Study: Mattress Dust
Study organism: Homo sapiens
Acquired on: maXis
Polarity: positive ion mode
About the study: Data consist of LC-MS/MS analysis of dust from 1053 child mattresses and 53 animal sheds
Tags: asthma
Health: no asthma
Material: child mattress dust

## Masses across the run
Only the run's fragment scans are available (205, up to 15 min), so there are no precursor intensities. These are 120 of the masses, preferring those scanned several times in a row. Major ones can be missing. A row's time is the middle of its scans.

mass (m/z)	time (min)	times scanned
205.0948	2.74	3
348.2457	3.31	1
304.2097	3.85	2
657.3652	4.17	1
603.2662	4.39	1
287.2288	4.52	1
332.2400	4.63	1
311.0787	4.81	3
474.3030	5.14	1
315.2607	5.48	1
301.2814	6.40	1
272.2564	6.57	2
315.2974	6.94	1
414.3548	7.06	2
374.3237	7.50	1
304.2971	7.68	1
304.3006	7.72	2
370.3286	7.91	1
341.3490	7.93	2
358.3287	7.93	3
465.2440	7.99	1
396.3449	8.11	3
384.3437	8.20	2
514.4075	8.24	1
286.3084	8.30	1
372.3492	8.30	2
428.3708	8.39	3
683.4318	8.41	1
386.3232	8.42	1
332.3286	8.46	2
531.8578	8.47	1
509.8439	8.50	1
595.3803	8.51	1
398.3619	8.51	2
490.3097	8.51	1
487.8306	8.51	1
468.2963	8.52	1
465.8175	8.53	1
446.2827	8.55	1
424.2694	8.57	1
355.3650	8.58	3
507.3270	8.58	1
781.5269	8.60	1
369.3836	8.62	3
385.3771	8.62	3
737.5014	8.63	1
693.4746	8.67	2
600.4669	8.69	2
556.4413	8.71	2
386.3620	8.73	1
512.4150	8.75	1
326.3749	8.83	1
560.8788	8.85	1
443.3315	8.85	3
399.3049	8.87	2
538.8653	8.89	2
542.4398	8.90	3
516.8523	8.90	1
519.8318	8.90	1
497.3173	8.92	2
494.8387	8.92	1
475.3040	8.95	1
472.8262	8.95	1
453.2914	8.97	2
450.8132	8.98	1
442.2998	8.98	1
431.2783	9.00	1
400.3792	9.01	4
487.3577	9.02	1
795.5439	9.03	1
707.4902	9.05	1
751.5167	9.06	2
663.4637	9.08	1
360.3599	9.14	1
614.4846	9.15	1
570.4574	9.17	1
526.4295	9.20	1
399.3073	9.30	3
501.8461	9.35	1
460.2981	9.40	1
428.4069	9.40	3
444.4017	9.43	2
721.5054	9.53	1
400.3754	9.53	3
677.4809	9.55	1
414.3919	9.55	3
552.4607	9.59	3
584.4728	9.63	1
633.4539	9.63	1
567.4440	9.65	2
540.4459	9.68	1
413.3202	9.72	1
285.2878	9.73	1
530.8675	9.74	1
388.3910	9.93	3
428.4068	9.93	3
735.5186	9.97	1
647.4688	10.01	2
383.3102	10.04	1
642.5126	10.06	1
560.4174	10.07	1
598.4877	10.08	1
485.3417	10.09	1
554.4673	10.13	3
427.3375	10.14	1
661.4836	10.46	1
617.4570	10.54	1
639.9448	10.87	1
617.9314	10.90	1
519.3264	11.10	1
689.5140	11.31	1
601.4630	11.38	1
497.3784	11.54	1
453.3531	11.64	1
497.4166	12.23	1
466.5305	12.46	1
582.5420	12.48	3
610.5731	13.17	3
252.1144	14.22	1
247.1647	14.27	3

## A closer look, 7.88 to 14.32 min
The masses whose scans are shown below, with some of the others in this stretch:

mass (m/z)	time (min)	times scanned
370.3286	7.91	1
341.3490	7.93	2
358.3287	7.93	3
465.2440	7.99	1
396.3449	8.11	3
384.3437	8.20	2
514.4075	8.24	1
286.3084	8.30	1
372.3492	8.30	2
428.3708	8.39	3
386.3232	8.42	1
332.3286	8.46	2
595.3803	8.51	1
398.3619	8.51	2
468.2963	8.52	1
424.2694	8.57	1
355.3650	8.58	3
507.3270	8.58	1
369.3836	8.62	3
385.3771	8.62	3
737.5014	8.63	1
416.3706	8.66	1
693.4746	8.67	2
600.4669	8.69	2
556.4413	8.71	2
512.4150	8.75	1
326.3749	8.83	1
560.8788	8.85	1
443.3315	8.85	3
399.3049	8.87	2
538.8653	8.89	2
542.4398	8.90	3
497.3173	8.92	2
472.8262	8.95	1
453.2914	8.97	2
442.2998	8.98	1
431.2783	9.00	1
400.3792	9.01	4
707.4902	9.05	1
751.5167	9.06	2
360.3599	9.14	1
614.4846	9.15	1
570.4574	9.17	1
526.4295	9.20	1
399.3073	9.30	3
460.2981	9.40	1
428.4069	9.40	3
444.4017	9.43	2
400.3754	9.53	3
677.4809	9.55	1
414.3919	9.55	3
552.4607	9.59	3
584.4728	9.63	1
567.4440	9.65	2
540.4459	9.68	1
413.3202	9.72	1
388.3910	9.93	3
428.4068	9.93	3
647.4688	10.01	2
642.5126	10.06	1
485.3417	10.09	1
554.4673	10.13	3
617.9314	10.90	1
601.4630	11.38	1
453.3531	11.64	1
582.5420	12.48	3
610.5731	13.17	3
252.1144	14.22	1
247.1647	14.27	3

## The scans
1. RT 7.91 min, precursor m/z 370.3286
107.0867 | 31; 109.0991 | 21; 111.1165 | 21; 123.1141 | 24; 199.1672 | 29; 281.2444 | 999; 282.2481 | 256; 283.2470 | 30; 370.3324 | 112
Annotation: Likely formula C22H44NO3 ([M]+, ion C22H44NO3+).
Annotated peaks: 281.2444: C18H33O2+ (C4H11NO lost); 370.3324: C22H44NO3+ precursor
Ranked candidates for C22H44NO3 [M]+: CCCCCCC=CCCCCCCCC(=O)OCC[N+](C)(C)CCO (in silico), p=0.19; none of these, p=0.81

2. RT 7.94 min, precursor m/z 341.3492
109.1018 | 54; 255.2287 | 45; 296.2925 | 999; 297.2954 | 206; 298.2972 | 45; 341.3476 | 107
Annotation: Likely N-[3-(dimethylamino)propyl]hexadecanamide, CCCCCCCCCCCCCCCC(=O)NCCCN(C)C or a close isomer (C21H44N2O, [M+H]+).
Annotated peaks: 109.1018: C8H13+; 296.2925: C19H38NO+ (C2H7N lost)

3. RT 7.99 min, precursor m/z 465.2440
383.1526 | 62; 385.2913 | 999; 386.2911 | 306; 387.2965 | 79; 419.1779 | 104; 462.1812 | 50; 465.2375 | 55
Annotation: Tentatively CCCCCCCCCCCCOCCOCCOCCOCCOS(=O)(=O)O or a related isomer (C20H42O8S, [M+Na]+).
Annotated peaks: 385.2913: C20H42NaO5+ (SO3 lost)

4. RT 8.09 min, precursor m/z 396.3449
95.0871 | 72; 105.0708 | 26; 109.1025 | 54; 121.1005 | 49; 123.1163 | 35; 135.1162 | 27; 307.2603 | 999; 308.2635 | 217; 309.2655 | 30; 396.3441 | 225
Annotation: Tentative composition C24H46NO3+.
Annotated peaks: 95.0871: C7H11+; 109.1025: C8H13+; 121.1005: C9H13+; 307.2603: C20H35O2+ (C4H11NO lost); 396.3441: C24H46NO3+ precursor
Ranked candidates for C24H46NO3 [M]+: CCCCCC=CCC=CCCCCCCCC(=O)OCC[N+](C)(C)CCO (in silico), p=0.16; none of these, p=0.84

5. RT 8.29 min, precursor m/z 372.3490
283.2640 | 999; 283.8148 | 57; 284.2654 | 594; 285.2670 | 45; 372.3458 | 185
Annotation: Tentatively 2-hexadecanoyloxyethyl-(2-hydroxyethyl)-dimethylazanium, CCCCCCCCCCCCCCCC(=O)OCC[N+](C)(C)CCO or a related isomer (C22H46NO3, [M]+).
Annotated peaks: 283.2640: C18H35O2+ (C4H11NO lost); 372.3458: C22H46NO3+ precursor

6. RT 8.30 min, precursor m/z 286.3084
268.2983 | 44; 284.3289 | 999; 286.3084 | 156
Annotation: Composition C18H40NO+; not identified further. This scan alone may not settle the call. Some main peaks are unassigned, so the spectrum may be mixed.

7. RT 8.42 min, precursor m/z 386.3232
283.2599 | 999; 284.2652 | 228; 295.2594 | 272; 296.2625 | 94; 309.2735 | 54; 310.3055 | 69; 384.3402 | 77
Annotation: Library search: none. Ranked ion formulas (unconfirmed): C22H44NO4+ 0.14. Precursor loses C3H9NO2 to 295.2594.

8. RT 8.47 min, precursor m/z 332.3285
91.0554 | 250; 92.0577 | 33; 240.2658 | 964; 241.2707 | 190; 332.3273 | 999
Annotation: Tentatively dodecyl-[(4-ethylphenyl)methyl]-dimethylazanium, CCCCCCCCCCCC[N+](C)(C)Cc1ccc(CC)cc1 or a related isomer (C23H42N, [M]+). This scan alone may not settle the call.
Annotated peaks: 91.0554: C7H7+; 240.2658: C16H34N+ (C7H8 lost); 332.3273: C23H42N+ precursor

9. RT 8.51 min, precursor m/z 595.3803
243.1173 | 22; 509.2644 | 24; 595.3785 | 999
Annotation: Composition C33H55O9+; not identified further. This scan alone may not settle the call.

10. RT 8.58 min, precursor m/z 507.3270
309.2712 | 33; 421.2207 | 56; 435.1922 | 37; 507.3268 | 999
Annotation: Tentative composition C29H47O7+. This scan alone may not settle the call.

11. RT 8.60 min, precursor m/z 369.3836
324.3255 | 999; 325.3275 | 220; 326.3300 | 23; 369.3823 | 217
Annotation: Likely Stearamidopropyl dimethylamine, CCCCCCCCCCCCCCCCCC(=O)NCCCN(C)C or a close isomer (C23H48N2O, [M+H]+). Likely class: Fatty Acyls.
Annotated peaks: 324.3255: C21H42NO+ (C2H7N lost); 369.3823: C23H49N2O+ precursor

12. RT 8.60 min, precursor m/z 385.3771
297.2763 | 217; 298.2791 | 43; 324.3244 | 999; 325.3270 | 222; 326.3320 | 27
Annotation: Likely formula C23H48N2O2 ([M+H]+, ion C23H49N2O2+).
Annotated peaks: 297.2763: C19H37O2+ (C4H12N2 lost); 324.3244: C21H42NO+ (C2H7NO lost)
Ranked candidates for C23H48N2O2 [M+H]+: N,N-dimethyl-3-(octadecanoylamino)propan-1-amine oxide, CCCCCCCCCCCCCCCCCC(=O)NCCC[N+](C)(C)[O-], p=0.49; none of these, p=0.51

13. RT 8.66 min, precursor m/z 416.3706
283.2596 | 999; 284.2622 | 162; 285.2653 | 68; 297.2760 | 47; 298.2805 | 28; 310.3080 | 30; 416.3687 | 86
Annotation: Composition C24H50NO4+; not identified further. This scan alone may not settle the call.
Annotated peaks: 283.2596: C18H35O2+ (C6H15NO2 lost); 297.2760: C19H37O2+ (C5H13NO2 lost); 416.3687: C24H50NO4+ precursor

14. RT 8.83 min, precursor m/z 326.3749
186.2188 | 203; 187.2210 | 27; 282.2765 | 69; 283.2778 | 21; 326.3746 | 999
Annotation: Composition C22H48N+; not identified further. This scan alone may not settle the call.

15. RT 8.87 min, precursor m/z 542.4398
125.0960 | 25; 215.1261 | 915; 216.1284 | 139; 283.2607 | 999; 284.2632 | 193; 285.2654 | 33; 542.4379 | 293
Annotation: Tentative composition C31H60NO6+.
Annotated peaks: 215.1261: C11H19O4+; 283.2607: C18H35O2+; 542.4379: C31H60NO6+ precursor
Ranked candidates for C31H60NO6 [M]+: CCCCCCCCCCCCCCCC(=O)OCC[N+](C)(C)CCOC(=O)CCCCCCCC(=O)O (in silico), p=0.15; none of these, p=0.85

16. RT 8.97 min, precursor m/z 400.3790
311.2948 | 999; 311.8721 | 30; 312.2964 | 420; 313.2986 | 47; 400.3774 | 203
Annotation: Tentatively 2-hydroxyethyl-dimethyl-(2-octadecanoyloxyethyl)azanium, CCCCCCCCCCCCCCCCCC(=O)OCC[N+](C)(C)CCO or a related isomer (C24H50NO3, [M]+).
Annotated peaks: 311.2948: C20H39O2+ (C4H11NO lost); 400.3774: C24H50NO3+ precursor

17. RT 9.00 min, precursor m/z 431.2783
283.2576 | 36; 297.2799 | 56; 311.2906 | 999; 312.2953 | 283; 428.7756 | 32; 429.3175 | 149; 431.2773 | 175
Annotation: Tentative composition C26H39O5+. This scan alone may not settle the call. Some main peaks are unassigned, so the spectrum may be mixed.

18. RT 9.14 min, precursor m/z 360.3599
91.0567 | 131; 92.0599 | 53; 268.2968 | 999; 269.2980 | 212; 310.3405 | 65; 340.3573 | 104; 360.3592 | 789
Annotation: Tentatively Cetalkonium, CCCCCCCCCCCCCCCC[N+](C)(C)Cc1ccccc1 or a related isomer (C25H46N, [M]+). Likely class: Benzene and substituted derivatives. This scan alone may not settle the call.
Annotated peaks: 268.2968: C18H38N+ (C7H8 lost); 360.3592: C25H46N+ precursor

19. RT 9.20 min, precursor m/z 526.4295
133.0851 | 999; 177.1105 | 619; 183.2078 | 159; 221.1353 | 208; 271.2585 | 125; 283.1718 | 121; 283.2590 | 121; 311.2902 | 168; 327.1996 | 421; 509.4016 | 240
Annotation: Likely formula C27H56O8 ([M+NH4]+, ion C27H60NO8+). Likely class: Organooxygen compounds. This scan alone may not settle the call.
Annotated peaks: 327.1996: C14H31O8+ (C13H29N lost); 509.4016: C27H57O8+ (NH3 lost)
Ranked candidates for C27H56O8 [M+NH4]+: CCCCCCCCCCCCCOCCOCCOCCOCCOCCOCCOCCO, p=0.13; CC(C)CCCCCCCCCCOCCOCCOCCOCCOCCOCCOCCO, p=0.11; none of these, p=0.76

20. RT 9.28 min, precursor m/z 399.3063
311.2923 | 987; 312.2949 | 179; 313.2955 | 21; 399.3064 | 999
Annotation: Tentatively 2-[2-[2-(2-tridecan-7-yloxyethoxy)ethoxy]ethoxy]ethanol, CCCCCCC(CCCCCC)OCCOCCOCCOCCO or a related isomer (C21H44O5, [M+Na]+). Likely class: Organooxygen compounds. Another ion of the same compound would help confirm this.
Annotated peaks: 311.2923: C20H39O2+; 399.3064: C21H44NaO5+ precursor

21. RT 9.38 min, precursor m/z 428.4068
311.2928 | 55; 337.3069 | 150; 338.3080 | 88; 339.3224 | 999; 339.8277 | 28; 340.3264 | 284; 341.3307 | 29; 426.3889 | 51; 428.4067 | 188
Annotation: Likely formula C26H54NO3 ([M]+, ion C26H54NO3+).
Annotated peaks: 311.2928: C20H39O2+ (C6H15NO lost); 339.3224: C22H43O2+ (C4H11NO lost); 428.4067: C26H54NO3+ precursor
Ranked candidates for C26H54NO3 [M]+: CCCCCCCCCCCCCCCCCCCC(=O)OCC[N+](C)(C)CCO (in silico), p=0.17; none of these, p=0.83

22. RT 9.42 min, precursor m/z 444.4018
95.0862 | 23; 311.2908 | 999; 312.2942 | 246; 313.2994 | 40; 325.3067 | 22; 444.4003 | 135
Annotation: Tentative composition C26H54NO4+.
Annotated peaks: 311.2908: C20H39O2+ (C6H15NO2 lost); 444.4003: C26H54NO4+ precursor
Ranked candidates for C26H54NO4 [M]+: CCCCCCCCCCCCCCCCCC(=O)OCC[N+](C)(C)CCOCCO (in silico), p=0.11; none of these, p=0.89

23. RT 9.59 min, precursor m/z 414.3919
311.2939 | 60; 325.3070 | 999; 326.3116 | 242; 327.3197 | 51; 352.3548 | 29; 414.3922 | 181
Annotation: Likely formula C25H52NO3 ([M]+, ion C25H52NO3+).
Annotated peaks: 311.2939: C20H39O2+ (C5H13NO lost); 325.3070: C21H41O2+ (C4H11NO lost); 414.3922: C25H52NO3+ precursor
Ranked candidates for C25H52NO3 [M]+: CCCCCCCCCCCCCCCCCC(=O)OCCC[N+](C)(C)CCO (in silico), p=0.11; none of these, p=0.89

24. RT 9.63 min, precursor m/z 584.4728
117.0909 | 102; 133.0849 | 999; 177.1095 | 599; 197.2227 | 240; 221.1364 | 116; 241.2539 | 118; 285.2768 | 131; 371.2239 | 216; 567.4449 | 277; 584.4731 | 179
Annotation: Tentatively CCCCCCCCCCCCCCOCCOCCOCCOCCOCCOCCOCCOCCO or a related isomer (C30H62O9, [M+NH4]+).
Annotated peaks: 117.0909: C6H13O2+; 133.0849: C6H13O3+; 221.1364: C10H21O5+; 241.2539: C16H33O+; 285.2768: C18H37O2+; 371.2239: C16H35O9+; 567.4449: C30H63O9+ (NH3 lost); 584.4731: C30H66NO9+ precursor

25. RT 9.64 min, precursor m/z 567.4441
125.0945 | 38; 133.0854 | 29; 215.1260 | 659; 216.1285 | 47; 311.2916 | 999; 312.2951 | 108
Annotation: Elutes with scan 24, and together they fit one molecule, C30H62O9, as [M+NH4]+ there and [M+H]+ here. The ion is then C30H63O9+.
Annotated peaks: 215.1260: C11H19O4+; 311.2916: C20H39O2+
Ranked candidates for C30H62O9 [M+H]+: CCCCCCCCCCCCCCOCCOCCOCCOCCOCCOCCOCCOCCO, p=0.22; none of these, p=0.78

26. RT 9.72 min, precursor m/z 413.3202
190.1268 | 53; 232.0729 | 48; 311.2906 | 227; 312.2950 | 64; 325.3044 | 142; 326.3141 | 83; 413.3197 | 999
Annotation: Tentatively 2-[2-[2-(2-tetradecoxyethoxy)ethoxy]ethoxy]ethanol, CCCCCCCCCCCCCCOCCOCCOCCOCCO or a related isomer (C22H46O5, [M+Na]+). Another ion of the same compound would help confirm this.
Annotated peaks: 311.2906: C20H39O2+; 413.3197: C22H46NaO5+ precursor

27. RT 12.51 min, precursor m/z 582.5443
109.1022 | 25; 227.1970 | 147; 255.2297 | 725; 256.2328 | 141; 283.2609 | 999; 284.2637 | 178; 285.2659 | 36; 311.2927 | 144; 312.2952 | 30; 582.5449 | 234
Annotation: Tentative composition C36H72NO4+.
Annotated peaks: 255.2297: C16H31O2+; 283.2609: C18H35O2+; 311.2927: C20H39O2+; 582.5449: C36H72NO4+ precursor

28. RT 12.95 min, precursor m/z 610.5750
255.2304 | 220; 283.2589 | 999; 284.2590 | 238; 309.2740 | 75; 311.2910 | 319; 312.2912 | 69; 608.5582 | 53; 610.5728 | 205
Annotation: Tentative composition C38H76NO4+. Some main peaks are unassigned, so the spectrum may be mixed.

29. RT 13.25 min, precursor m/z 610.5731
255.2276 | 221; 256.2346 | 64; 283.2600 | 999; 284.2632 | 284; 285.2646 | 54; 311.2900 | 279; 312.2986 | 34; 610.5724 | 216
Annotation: Tentative composition C38H76NO4+. This scan alone may not settle the call.
Annotated peaks: 283.2600: C18H35O2+; 610.5724: C38H76NO4+ precursor
Ranked candidates for C38H76NO4 [M]+: bis(2-hexadecanoyloxyethyl)-dimethylazanium, CCCCCCCCCCCCCCCC(=O)OCC[N+](C)(C)CCOC(=O)CCCCCCCCCCCCCCC, p=0.26; none of these, p=0.74

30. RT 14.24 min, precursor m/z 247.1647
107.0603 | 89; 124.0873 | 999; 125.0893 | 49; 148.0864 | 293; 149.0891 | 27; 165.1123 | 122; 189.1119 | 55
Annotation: Tentative composition C12H19N6+.
Annotated peaks: 107.0603: C6H7N2+ (C6H12N4 lost); 124.0873: C6H10N3+ (C6H9N3 lost); 148.0864: C8H10N3+ (C4H9N3 lost); 165.1123: C8H13N4+ (C4H6N2 lost); 189.1119: C10H13N4+ (C2H6N2 lost)

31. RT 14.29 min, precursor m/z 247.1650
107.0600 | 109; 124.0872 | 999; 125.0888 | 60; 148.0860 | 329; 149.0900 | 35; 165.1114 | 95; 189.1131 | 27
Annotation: Tentative composition C12H19N6+.
Annotated peaks: 107.0600: C6H7N2+ (C6H12N4 lost); 124.0872: C6H10N3+ (C6H9N3 lost); 148.0860: C8H10N3+ (C4H9N3 lost); 165.1114: C8H13N4+ (C4H6N2 lost)

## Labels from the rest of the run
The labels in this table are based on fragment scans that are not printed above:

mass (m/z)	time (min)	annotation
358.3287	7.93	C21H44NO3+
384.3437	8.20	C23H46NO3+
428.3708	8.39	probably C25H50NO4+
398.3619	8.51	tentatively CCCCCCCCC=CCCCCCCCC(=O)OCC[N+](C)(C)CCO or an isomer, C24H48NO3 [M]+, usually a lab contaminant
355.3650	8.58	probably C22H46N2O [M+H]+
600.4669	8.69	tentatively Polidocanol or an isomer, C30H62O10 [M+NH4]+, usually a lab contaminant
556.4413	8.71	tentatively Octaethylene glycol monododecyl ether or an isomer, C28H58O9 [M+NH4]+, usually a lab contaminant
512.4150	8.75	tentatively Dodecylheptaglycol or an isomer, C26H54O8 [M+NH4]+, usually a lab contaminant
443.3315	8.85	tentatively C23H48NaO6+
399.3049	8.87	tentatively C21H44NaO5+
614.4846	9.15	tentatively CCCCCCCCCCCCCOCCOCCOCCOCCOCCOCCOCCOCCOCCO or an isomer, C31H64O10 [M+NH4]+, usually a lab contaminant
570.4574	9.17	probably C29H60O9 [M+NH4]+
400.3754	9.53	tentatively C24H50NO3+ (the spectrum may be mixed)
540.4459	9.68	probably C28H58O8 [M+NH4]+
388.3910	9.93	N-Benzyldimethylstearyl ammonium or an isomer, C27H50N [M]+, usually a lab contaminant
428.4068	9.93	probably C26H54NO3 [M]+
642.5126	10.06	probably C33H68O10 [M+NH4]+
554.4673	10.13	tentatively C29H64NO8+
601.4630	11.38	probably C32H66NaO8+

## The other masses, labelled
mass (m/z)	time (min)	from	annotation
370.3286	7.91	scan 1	probably C22H44NO3 [M]+
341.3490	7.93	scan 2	likely N-[3-(dimethylamino)propyl]hexadecanamide or an isomer, C21H44N2O [M+H]+, usually a lab contaminant
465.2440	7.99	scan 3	tentatively CCCCCCCCCCCCOCCOCCOCCOCCOS(=O)(=O)O or an isomer, C20H42O8S [M+Na]+, usually a lab contaminant
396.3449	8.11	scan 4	tentatively C24H46NO3+
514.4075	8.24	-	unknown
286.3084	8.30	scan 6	probably C18H40NO+ (the spectrum may be mixed)
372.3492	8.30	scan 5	tentatively 2-hexadecanoyloxyethyl-(2-hydroxyethyl)-dimethylazanium or an isomer, C22H46NO3 [M]+
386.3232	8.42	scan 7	unknown
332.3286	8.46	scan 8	tentatively dodecyl-[(4-ethylphenyl)methyl]-dimethylazanium or an isomer, C23H42N [M]+, usually a lab contaminant
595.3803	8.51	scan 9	probably C33H55O9+
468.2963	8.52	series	likely an ethoxylated polymer, one of a series 44.026 Da apart in neutral mass
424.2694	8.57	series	likely an ethoxylated polymer, one of a series 44.026 Da apart in neutral mass
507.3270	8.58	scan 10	tentatively C29H47O7+
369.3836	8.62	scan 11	likely Stearamidopropyl dimethylamine or an isomer, C23H48N2O [M+H]+, usually a lab contaminant
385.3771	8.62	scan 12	probably C23H48N2O2 [M+H]+
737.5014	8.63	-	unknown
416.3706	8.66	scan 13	probably C24H50NO4+
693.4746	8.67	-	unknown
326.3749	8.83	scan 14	probably C22H48N+
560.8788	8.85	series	likely an ethoxylated polymer, one of a series 44.026 Da apart in neutral mass
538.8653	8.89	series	likely an ethoxylated polymer, one of a series 44.026 Da apart in neutral mass
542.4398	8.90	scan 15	tentatively C31H60NO6+
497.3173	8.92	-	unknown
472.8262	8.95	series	likely an ethoxylated polymer, one of a series 44.026 Da apart in neutral mass
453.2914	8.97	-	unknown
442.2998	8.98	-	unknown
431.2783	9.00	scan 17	tentatively C26H39O5+ (the spectrum may be mixed)
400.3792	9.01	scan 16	tentatively 2-hydroxyethyl-dimethyl-(2-octadecanoyloxyethyl)azanium or an isomer, C24H50NO3 [M]+, usually a lab contaminant
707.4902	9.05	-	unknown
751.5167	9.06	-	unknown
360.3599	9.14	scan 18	tentatively Cetalkonium or an isomer, C25H46N [M]+, usually a lab contaminant
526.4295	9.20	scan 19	probably C27H56O8 [M+NH4]+
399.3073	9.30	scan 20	tentatively 2-[2-[2-(2-tridecan-7-yloxyethoxy)ethoxy]ethoxy]ethanol or an isomer, C21H44O5 [M+Na]+, usually a lab contaminant
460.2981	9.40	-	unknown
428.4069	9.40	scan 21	probably C26H54NO3 [M]+
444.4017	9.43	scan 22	tentatively C26H54NO4+
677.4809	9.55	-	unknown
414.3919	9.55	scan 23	probably C25H52NO3 [M]+
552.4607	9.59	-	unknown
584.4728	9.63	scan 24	tentatively CCCCCCCCCCCCCCOCCOCCOCCOCCOCCOCCOCCOCCO or an isomer, C30H62O9 [M+NH4]+, usually a lab contaminant
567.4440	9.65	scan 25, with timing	probably [M+H]+ of the molecule that gives 584.4728 (tentatively CCCCCCCCCCCCCCOCCOCCOCCOCCOCCOCCOCCOCCO or an isomer), usually a lab contaminant
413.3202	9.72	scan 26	tentatively 2-[2-[2-(2-tetradecoxyethoxy)ethoxy]ethoxy]ethanol or an isomer, C22H46O5 [M+Na]+, usually a lab contaminant
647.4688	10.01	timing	probably [M+Na]+ of the molecule that gives 642.5126 (C33H68O10)
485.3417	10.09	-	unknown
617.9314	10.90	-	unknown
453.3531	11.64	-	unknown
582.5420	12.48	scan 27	tentatively C36H72NO4+
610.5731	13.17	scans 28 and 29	tentatively C38H76NO4+ (the spectrum may be mixed)
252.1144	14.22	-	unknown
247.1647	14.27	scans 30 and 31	tentatively C12H19N6+

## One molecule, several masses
- At 9.63 min, 2 masses probably come from one molecule, tentatively CCCCCCCCCCCCCCOCCOCCOCCOCCOCCOCCOCCOCCO or an isomer (C30H62O9), usually a lab contaminant: 584.4728 [M+NH4]+ and 567.4440 [M+H]+.
- At 10.06 min, 2 masses probably come from one molecule, C33H68O10: 642.5126 [M+NH4]+ and 647.4688 [M+Na]+.